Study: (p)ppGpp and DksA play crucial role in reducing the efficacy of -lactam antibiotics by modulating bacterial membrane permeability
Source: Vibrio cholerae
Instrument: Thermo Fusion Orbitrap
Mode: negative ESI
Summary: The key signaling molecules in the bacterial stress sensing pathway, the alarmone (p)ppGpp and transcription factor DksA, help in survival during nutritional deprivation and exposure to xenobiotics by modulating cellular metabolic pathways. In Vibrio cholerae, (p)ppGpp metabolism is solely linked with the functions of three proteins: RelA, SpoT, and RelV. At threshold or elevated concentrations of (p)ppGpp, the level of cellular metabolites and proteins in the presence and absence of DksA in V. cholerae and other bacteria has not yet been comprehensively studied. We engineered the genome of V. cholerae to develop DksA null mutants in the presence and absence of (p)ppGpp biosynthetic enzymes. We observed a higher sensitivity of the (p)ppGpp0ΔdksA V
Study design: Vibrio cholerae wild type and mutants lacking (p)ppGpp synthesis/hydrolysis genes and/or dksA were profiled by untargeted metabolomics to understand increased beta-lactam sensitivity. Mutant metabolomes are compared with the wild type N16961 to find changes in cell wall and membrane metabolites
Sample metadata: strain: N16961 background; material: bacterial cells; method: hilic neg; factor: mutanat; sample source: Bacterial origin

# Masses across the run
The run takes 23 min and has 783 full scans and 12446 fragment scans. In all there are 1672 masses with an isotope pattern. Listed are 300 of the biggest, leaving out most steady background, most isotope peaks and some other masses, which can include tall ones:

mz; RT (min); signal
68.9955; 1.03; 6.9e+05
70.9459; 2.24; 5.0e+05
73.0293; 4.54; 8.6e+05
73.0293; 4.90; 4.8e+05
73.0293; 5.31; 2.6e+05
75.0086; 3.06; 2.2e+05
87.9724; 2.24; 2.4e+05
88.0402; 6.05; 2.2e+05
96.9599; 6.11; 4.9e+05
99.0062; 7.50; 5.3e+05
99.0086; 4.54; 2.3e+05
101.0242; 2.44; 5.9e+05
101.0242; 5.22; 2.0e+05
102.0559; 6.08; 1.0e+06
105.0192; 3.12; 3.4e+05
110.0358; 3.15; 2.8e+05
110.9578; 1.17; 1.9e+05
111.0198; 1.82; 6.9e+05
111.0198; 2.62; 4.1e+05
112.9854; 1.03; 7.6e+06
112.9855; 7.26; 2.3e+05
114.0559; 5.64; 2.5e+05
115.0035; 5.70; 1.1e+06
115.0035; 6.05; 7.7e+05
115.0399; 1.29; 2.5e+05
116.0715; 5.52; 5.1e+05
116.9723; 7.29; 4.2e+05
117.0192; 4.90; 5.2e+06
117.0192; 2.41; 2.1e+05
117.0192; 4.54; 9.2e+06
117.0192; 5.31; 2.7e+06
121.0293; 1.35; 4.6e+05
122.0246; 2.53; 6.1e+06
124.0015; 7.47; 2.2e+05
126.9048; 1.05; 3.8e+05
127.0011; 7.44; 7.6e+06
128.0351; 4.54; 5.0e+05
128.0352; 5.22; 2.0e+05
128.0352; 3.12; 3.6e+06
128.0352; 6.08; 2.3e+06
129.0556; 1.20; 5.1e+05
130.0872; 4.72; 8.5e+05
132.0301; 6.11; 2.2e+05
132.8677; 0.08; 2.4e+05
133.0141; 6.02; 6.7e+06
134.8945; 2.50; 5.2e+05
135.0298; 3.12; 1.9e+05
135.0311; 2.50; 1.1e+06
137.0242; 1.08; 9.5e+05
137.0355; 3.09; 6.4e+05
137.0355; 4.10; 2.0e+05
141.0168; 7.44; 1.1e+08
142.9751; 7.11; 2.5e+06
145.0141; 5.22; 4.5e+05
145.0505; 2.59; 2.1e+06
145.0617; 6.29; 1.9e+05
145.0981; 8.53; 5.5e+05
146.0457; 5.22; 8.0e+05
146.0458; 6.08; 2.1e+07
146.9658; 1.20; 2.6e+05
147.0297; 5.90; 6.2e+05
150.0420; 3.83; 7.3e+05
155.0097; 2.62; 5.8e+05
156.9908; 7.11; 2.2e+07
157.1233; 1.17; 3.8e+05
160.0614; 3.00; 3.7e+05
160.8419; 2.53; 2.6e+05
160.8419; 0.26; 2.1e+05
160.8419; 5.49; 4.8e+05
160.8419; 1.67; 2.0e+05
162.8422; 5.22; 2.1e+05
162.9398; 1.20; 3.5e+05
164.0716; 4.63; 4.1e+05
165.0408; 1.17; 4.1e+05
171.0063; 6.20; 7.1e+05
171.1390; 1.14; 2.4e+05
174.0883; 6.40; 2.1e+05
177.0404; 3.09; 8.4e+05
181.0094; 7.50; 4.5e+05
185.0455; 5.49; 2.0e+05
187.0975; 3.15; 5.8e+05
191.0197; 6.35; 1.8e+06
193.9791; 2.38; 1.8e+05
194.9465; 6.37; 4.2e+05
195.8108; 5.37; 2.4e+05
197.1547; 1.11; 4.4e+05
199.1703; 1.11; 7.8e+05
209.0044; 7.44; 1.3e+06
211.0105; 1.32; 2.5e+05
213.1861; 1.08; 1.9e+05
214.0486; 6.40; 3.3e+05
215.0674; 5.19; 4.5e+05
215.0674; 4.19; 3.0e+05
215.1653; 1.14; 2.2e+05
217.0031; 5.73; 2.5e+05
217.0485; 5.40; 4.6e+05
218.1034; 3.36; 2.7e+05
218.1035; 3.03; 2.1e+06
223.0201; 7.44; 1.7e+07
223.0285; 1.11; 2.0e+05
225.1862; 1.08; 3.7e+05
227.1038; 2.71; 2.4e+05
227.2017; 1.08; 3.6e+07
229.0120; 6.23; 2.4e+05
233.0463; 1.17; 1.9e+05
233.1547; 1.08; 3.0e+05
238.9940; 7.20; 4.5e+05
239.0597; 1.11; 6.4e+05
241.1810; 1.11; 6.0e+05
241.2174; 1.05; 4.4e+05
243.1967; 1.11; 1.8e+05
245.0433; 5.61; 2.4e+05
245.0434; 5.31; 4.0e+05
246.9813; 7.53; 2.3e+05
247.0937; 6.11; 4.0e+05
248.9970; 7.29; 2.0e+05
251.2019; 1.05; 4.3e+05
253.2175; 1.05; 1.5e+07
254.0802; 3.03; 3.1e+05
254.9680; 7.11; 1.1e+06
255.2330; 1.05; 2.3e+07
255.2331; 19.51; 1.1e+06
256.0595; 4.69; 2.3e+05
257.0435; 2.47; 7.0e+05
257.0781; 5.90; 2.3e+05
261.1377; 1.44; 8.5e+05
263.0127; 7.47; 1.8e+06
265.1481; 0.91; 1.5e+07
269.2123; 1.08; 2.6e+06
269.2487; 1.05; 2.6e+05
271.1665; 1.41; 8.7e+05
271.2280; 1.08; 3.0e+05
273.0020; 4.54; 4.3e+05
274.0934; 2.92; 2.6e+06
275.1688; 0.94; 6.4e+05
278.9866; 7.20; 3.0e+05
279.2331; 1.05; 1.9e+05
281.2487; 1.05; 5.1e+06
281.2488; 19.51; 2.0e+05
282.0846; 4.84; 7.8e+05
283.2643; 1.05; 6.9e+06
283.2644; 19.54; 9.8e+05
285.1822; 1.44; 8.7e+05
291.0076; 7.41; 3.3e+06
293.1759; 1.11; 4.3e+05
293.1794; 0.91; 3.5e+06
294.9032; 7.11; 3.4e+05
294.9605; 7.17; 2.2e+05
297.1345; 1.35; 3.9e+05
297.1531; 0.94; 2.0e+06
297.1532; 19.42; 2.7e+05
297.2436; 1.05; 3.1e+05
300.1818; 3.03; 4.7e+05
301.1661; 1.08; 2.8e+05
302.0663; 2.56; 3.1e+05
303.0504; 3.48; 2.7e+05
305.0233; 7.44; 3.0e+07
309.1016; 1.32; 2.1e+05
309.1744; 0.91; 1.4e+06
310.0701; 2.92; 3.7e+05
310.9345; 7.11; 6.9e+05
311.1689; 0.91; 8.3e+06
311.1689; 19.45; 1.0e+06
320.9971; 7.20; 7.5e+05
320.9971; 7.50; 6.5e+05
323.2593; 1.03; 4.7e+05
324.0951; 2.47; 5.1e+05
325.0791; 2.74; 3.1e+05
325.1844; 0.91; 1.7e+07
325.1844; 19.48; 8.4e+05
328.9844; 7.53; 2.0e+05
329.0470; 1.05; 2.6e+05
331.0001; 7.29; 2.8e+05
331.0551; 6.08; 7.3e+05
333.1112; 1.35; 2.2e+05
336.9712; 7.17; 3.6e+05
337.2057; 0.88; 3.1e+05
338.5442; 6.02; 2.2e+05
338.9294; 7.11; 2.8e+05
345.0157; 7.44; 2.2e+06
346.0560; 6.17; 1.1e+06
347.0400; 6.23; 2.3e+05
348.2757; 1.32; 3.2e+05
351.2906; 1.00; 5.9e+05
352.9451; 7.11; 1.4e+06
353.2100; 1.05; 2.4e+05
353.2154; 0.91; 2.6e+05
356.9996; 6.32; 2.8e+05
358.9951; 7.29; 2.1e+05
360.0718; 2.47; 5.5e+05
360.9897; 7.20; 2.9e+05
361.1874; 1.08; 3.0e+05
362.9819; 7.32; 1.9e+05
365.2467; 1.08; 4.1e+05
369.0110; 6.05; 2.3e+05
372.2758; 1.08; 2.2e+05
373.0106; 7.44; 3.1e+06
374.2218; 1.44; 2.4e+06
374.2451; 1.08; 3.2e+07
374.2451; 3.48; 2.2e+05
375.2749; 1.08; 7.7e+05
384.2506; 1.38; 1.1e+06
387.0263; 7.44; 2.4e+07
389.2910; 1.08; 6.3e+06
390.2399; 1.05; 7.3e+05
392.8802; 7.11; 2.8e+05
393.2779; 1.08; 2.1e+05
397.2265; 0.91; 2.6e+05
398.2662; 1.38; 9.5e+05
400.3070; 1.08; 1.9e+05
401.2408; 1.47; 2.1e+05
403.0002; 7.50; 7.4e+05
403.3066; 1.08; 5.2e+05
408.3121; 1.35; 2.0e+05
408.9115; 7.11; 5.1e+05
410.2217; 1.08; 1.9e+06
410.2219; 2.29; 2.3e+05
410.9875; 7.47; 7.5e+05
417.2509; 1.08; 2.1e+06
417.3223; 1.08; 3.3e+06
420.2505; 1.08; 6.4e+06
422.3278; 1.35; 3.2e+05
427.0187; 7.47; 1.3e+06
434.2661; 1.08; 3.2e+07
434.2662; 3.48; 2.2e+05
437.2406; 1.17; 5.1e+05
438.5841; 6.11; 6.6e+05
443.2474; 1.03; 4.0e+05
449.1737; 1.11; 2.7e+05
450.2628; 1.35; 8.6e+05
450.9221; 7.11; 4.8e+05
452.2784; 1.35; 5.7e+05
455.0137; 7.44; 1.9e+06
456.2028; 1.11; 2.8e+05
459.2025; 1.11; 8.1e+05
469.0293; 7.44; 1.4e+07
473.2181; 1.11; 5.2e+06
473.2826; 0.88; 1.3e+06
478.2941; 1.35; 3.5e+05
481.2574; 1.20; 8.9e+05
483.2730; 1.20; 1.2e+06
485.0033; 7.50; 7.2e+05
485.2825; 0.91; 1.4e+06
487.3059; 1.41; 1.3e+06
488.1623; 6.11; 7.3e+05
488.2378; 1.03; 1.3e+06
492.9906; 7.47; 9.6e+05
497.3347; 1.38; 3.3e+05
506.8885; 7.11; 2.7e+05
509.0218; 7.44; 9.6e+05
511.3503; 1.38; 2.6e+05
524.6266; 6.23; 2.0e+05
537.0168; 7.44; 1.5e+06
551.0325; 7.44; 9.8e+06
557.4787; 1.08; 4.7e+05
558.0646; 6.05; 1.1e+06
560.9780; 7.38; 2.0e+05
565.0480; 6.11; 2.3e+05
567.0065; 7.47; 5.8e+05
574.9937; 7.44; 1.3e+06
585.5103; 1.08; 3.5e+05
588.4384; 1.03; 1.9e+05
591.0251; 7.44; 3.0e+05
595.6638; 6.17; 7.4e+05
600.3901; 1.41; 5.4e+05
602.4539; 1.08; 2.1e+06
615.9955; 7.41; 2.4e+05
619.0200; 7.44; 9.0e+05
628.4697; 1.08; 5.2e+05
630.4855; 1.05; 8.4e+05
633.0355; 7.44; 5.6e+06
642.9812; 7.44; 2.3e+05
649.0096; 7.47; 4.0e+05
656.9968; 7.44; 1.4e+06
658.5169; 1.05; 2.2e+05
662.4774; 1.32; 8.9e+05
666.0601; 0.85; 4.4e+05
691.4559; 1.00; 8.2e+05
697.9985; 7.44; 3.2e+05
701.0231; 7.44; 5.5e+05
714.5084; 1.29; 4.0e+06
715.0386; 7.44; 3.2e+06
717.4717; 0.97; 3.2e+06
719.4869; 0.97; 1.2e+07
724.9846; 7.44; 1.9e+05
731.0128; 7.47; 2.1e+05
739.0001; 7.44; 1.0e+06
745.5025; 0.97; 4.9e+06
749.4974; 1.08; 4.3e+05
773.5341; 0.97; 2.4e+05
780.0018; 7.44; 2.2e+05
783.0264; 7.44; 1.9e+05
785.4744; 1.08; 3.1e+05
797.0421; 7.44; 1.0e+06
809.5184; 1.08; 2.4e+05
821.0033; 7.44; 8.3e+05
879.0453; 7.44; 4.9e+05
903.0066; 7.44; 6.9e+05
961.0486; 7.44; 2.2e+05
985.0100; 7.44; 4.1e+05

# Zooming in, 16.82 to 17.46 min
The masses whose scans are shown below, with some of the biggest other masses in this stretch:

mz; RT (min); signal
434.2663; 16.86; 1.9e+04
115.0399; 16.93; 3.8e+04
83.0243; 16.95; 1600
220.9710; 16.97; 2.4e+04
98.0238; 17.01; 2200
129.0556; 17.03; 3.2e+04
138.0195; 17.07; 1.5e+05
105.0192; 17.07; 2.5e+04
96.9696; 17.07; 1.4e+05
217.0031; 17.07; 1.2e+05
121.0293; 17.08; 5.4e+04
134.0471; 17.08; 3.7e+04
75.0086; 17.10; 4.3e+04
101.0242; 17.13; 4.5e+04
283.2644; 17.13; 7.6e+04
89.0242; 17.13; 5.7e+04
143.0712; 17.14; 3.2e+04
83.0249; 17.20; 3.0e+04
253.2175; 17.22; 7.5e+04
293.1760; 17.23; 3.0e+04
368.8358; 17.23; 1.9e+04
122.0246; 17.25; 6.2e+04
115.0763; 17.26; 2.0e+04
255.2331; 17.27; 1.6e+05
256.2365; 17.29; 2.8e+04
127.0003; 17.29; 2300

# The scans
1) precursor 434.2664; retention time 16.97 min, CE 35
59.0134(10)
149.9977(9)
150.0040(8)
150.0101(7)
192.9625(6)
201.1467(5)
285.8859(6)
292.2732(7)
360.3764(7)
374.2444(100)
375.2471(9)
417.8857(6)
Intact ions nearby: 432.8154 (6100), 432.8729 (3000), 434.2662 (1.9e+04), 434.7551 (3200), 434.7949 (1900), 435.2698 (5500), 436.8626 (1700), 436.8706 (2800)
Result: Best ion formula, uncertain: C23H36N3O5-. A better scan would help confirm this. Confidence 0.87.
Assigned peaks:
- 374.2444 = C21H32N3O3- loss of C2H4O2
- 59.0134 = C2H3O2-

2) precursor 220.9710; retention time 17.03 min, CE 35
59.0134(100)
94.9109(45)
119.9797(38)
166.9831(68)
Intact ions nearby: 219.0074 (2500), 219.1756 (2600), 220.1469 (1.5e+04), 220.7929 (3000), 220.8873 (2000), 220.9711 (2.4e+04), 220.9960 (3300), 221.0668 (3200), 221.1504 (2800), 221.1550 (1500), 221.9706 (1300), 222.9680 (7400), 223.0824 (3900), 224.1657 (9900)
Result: Likely inorganic or metal-containing ion. Confidence 0.65.

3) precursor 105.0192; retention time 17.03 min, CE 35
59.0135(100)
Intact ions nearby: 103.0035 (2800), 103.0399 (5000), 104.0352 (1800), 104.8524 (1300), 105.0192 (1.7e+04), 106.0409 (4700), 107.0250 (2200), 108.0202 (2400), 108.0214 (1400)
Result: Best ion formula, uncertain: C3H5O4-. Confidence 0.82.
Assigned peaks:
- 59.0135 = C2H3O2- loss of CH2O2

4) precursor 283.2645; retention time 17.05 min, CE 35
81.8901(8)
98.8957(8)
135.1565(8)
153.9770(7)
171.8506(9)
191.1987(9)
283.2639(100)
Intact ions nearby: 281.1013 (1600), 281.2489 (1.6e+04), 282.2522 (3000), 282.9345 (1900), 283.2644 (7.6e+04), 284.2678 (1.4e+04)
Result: Best ion formula, uncertain: C18H35O2-.

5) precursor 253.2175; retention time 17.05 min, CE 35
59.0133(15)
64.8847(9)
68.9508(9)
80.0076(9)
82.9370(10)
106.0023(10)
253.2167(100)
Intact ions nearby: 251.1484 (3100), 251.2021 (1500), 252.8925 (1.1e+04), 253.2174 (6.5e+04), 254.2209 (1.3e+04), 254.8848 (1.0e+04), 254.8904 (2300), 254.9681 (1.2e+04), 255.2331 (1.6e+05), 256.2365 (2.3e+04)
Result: Best ion formula, uncertain: C16H29O2-.

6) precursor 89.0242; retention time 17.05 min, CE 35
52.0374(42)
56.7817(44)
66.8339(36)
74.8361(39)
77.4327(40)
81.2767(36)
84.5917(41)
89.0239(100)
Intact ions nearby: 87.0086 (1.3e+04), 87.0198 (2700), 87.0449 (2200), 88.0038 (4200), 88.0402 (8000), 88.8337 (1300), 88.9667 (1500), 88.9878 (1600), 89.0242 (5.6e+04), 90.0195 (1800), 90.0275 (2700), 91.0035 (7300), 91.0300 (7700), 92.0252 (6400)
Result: Ion formula C3H5O3-; adduct and structure open. May be an in-source fragment. Some main peaks are unassigned, so the spectrum may be mixed.

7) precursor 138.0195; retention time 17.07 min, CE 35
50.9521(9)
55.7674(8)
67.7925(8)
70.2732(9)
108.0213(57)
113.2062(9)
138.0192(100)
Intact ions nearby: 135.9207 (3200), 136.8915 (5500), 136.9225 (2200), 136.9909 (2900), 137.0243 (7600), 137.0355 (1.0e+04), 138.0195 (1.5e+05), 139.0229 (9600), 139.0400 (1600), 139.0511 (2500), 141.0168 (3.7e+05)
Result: Ion formula C6H4NO3-; adduct and structure open. A better scan would help confirm this.

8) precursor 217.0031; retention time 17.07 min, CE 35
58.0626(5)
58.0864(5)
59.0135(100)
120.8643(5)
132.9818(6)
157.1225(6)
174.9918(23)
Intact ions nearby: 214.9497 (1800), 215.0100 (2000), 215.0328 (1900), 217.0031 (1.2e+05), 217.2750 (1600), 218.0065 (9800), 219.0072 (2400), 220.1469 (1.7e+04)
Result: Losses from the precursor: C2H2O to 174.9918.

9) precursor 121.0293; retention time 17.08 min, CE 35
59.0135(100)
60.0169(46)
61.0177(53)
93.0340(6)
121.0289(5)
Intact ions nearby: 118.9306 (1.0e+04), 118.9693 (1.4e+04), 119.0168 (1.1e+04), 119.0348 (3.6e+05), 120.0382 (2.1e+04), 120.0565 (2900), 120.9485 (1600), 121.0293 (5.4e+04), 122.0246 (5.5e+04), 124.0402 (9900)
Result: C7H5O2-; most likely C7H6O2 as [M-H]-. No structure assigned.

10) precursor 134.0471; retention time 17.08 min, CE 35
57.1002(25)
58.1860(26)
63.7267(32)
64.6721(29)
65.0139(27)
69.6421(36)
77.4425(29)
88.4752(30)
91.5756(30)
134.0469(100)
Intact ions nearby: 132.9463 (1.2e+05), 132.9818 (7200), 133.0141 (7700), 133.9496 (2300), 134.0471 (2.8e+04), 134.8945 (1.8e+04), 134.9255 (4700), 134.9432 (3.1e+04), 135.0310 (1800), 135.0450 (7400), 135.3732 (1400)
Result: Ion formula C5H4N5-; adduct and structure open. A better scan would help confirm this. Some main peaks are unassigned, so the spectrum may be mixed.

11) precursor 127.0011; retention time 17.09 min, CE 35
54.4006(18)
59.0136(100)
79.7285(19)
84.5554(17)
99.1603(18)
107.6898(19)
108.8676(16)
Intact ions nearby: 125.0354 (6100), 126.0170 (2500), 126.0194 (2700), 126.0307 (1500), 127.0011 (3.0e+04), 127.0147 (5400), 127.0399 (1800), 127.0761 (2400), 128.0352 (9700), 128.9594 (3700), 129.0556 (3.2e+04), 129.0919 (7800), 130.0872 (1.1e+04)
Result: Best ion formula, uncertain: C3H4NaO4-. This ion alone may not settle the call. Some main peaks are unassigned, so the spectrum may be mixed.

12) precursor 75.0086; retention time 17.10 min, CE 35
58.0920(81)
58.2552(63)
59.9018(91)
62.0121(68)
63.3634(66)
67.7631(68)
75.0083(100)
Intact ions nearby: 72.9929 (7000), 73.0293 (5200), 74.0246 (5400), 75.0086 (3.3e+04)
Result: Best ion formula, uncertain: C2H3O3-. May be an in-source fragment. Some main peaks are unassigned, so the spectrum may be mixed.

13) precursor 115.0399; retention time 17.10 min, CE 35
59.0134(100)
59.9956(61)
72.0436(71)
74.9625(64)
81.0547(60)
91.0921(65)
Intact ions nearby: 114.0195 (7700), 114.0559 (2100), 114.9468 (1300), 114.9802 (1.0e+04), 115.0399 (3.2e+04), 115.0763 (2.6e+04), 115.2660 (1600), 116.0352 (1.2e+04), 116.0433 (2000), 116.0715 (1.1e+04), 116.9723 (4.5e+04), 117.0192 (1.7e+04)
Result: Ion formula C5H7O3-; adduct and structure open. A better scan would help confirm this. Some main peaks are unassigned, so the spectrum may be mixed. The spectrum may be mixed.

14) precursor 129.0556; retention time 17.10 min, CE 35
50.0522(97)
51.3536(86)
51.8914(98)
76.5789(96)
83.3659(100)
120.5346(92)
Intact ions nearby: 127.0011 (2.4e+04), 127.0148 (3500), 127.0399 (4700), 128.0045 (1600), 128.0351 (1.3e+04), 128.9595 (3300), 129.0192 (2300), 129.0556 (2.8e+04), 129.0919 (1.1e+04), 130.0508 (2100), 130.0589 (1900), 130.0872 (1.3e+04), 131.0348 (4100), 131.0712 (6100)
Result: Ion formula C6H9O3-; adduct and structure open. A better scan would help confirm this. Some main peaks are unassigned, so the spectrum may be mixed.

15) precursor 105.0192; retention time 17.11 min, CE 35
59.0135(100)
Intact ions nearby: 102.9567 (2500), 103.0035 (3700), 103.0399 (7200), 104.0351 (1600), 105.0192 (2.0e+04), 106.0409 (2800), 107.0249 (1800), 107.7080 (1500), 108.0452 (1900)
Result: Ion formula C3H5O4-; adduct and structure open. A better scan would help confirm this. Confidence 0.98.
Assigned peaks:
- 59.0135 = C2H3O2- loss of CH2O2

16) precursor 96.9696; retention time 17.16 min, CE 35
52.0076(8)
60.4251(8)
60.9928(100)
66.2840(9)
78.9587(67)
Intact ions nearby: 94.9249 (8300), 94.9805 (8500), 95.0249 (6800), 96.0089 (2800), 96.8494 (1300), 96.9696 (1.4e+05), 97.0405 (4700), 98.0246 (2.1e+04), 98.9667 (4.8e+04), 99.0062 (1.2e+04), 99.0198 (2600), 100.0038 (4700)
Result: Ion formula CH2ClO3-; adduct and structure open. A better scan would help confirm this. Confidence 0.93.
Assigned peaks:
- 78.9587 = CClO2- loss of H2O
- 60.9928 = CHO3- loss of HCl

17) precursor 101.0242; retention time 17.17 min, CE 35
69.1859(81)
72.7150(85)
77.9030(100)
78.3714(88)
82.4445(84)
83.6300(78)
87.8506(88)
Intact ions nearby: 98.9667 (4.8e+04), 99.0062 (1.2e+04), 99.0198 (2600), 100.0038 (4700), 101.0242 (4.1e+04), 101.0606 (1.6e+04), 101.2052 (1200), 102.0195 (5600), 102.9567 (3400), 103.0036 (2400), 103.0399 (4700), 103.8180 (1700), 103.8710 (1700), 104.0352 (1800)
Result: Ion formula C4H5O3-; adduct and structure open. A better scan would help confirm this. Some main peaks are unassigned, so the spectrum may be mixed.

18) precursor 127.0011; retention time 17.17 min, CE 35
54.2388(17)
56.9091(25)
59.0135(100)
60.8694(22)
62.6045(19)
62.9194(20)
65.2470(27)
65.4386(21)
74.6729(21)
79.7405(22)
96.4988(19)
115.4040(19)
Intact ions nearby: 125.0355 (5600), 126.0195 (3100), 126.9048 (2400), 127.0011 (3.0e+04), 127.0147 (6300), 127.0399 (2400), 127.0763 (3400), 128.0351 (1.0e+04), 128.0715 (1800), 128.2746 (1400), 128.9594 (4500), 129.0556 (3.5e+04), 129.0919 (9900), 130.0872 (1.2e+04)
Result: Best ion formula, uncertain: C3H4NaO4-. This ion alone may not settle the call. Some main peaks are unassigned, so the spectrum may be mixed.

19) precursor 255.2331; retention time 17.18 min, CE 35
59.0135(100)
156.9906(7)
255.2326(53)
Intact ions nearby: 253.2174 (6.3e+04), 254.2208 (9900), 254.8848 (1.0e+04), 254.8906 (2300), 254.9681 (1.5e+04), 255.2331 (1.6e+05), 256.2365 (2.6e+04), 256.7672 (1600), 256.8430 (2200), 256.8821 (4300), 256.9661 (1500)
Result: Ion formula C16H31O2-; adduct and structure open. A better scan would help confirm this. Confidence 0.98.
Assigned peaks:
- 255.2326 = C16H31O2- precursor
- 59.0135 = C2H3O2-
Structure candidates for C16H32O2 [M-H]-, most likely first:
- Tetradecyl acetate, CCCCCCCCCCCCCCOC(C)=O (0.22)
- tetradecan-2-yl acetate, CCCCCCCCCCCCC(C)OC(C)=O (0.04)
- tetradecan-6-yl acetate, CCCCCCCCC(CCCCC)OC(C)=O (0.03)
- tetradecan-7-yl acetate, CCCCCCCC(CCCCCC)OC(C)=O (0.03)
- other (0.68)

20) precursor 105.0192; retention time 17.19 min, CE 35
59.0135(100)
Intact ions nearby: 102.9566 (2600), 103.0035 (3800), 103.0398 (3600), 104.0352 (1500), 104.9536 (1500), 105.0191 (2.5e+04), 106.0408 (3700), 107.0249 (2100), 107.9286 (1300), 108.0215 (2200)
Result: Ion formula C3H5O4-; adduct and structure open. A better scan would help confirm this. Confidence 0.98.
Assigned peaks:
- 59.0135 = C2H3O2- loss of CH2O2

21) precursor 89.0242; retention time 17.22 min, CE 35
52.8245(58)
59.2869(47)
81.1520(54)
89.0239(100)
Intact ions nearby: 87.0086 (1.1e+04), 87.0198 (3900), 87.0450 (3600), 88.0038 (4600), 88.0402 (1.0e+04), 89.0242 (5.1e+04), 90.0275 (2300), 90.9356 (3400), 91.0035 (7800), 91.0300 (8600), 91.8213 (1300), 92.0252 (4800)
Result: Ion formula C3H5O3-; adduct and structure open. May be an in-source fragment. Some main peaks are unassigned, so the spectrum may be mixed.

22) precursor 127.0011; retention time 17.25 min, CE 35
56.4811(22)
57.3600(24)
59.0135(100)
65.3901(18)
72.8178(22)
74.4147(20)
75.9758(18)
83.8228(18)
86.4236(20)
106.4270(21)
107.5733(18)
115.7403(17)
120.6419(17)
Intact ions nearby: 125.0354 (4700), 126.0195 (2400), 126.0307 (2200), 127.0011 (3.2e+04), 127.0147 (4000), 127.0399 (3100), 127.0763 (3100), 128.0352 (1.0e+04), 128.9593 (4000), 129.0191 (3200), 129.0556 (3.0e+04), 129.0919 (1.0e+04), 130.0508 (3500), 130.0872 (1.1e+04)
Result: Best ion formula, uncertain: C3H4NaO4-. This ion alone may not settle the call. Some main peaks are unassigned, so the spectrum may be mixed.

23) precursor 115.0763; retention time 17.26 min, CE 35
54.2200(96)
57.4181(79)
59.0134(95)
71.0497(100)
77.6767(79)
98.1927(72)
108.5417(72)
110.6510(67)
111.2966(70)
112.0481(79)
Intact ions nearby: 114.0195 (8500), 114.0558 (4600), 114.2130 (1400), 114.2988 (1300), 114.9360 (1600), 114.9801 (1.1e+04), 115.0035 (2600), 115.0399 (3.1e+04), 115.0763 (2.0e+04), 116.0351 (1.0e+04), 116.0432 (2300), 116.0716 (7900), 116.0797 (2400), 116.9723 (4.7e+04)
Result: Best ion formula, uncertain: C6H11O2-. Some main peaks are unassigned, so the spectrum may be mixed. The spectrum may be mixed.

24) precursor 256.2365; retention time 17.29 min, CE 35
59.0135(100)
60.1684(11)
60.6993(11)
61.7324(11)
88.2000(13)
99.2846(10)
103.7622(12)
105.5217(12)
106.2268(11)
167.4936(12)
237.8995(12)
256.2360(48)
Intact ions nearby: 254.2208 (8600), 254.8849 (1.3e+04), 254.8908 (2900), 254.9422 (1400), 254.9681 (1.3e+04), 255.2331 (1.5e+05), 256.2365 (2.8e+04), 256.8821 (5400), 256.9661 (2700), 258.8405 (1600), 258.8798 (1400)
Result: Ion formula C16H31O2-; adduct and structure open. The selected precursor is its M+1 isotope peak.

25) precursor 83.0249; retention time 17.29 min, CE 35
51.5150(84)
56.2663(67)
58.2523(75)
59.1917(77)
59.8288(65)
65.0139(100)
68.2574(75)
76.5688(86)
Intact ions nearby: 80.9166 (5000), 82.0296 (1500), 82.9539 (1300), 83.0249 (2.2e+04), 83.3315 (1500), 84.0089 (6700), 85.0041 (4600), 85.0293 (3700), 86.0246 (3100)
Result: Best ion formula, uncertain: C3H3N2O-. A better scan would help confirm this. Some main peaks are unassigned, so the spectrum may be mixed.

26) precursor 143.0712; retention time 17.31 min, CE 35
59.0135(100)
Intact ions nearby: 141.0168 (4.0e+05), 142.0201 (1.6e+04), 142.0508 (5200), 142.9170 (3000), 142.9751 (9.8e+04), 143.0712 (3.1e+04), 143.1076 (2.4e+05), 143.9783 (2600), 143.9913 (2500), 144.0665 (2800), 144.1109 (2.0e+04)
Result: C7H11O3-; most likely C7H12O3 as [M-H]-. No structure assigned. Confidence 0.77. The spectrum may be mixed.
Assigned peaks:
- 59.0135 = C2H3O2- loss of C5H8O

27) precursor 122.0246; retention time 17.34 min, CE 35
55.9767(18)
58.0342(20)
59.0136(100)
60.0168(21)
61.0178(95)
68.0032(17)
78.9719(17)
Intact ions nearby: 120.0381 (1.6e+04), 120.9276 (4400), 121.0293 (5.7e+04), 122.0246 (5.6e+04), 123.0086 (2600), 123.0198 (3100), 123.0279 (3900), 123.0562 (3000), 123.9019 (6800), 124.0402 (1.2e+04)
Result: Ion formula C6H4NO2-; adduct and structure open. A better scan would help confirm this.

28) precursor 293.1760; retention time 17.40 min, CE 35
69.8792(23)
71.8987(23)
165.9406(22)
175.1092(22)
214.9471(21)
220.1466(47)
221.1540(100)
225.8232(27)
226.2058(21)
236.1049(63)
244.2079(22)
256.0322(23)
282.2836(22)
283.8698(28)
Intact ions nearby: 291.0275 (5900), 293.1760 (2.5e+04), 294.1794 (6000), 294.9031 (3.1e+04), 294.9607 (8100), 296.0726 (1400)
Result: Ion formula C17H25O4-; adduct and structure open. Some main peaks are unassigned, so the spectrum may be mixed.

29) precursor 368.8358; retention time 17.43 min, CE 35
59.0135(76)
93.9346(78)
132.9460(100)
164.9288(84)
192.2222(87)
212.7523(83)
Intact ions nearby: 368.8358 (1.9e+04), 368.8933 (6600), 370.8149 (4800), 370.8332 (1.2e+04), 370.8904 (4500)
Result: Likely inorganic or metal-containing ion. Confidence 0.65.

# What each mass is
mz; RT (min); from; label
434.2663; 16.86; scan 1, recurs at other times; tentatively C23H36N3O5- (perhaps background, or a peak's tail)
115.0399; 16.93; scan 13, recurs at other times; probably C5H7O3- (the spectrum may be mixed) (perhaps background, or a peak's tail)
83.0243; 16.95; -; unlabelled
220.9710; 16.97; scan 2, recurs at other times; probably an inorganic or metal-containing ion (perhaps background, or a peak's tail)
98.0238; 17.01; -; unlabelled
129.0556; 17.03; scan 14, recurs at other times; probably C6H9O3- (the spectrum may be mixed) (perhaps background, or a peak's tail)
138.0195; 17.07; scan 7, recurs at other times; probably C6H4NO3- (perhaps background, or a peak's tail)
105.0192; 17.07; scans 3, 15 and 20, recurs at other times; tentatively C3H5O4- (perhaps background, or a peak's tail)
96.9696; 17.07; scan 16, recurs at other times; probably CH2ClO3- (perhaps background, or a peak's tail)
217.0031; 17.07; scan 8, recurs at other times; unlabelled (perhaps background, or a peak's tail)
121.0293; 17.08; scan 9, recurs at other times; probably C7H6O2 [M-H]- (perhaps background, or a peak's tail)
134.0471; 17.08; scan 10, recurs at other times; probably C5H4N5- (the spectrum may be mixed) (perhaps background, or a peak's tail)
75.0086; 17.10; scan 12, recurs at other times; tentatively C2H3O3- (the spectrum may be mixed) (perhaps background, or a peak's tail)
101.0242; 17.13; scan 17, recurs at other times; probably C4H5O3- (the spectrum may be mixed) (perhaps background, or a peak's tail)
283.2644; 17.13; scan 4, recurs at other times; tentatively C18H35O2- (perhaps background, or a peak's tail)
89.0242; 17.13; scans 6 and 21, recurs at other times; probably C3H5O3- (the spectrum may be mixed) (perhaps background, or a peak's tail)
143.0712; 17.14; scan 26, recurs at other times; probably C7H12O3 [M-H]- (the spectrum may be mixed) (perhaps background, or a peak's tail)
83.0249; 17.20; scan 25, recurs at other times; tentatively C3H3N2O- (the spectrum may be mixed) (perhaps background, or a peak's tail)
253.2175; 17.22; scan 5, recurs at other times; tentatively C16H29O2- (perhaps background, or a peak's tail)
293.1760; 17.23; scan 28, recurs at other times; probably C17H25O4- (the spectrum may be mixed) (perhaps background, or a peak's tail)
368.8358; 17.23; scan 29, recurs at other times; probably an inorganic or metal-containing ion (perhaps background, or a peak's tail)
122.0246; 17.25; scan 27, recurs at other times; probably C6H4NO2- (perhaps background, or a peak's tail)
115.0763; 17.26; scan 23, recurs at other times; tentatively C6H11O2- (the spectrum may be mixed) (perhaps background, or a peak's tail)
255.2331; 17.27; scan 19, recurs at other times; probably C16H31O2- (perhaps background, or a peak's tail)
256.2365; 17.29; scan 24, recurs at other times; perhaps an isotope peak of C16H31O2- (perhaps background, or a peak's tail)
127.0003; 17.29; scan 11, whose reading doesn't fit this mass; unlabelled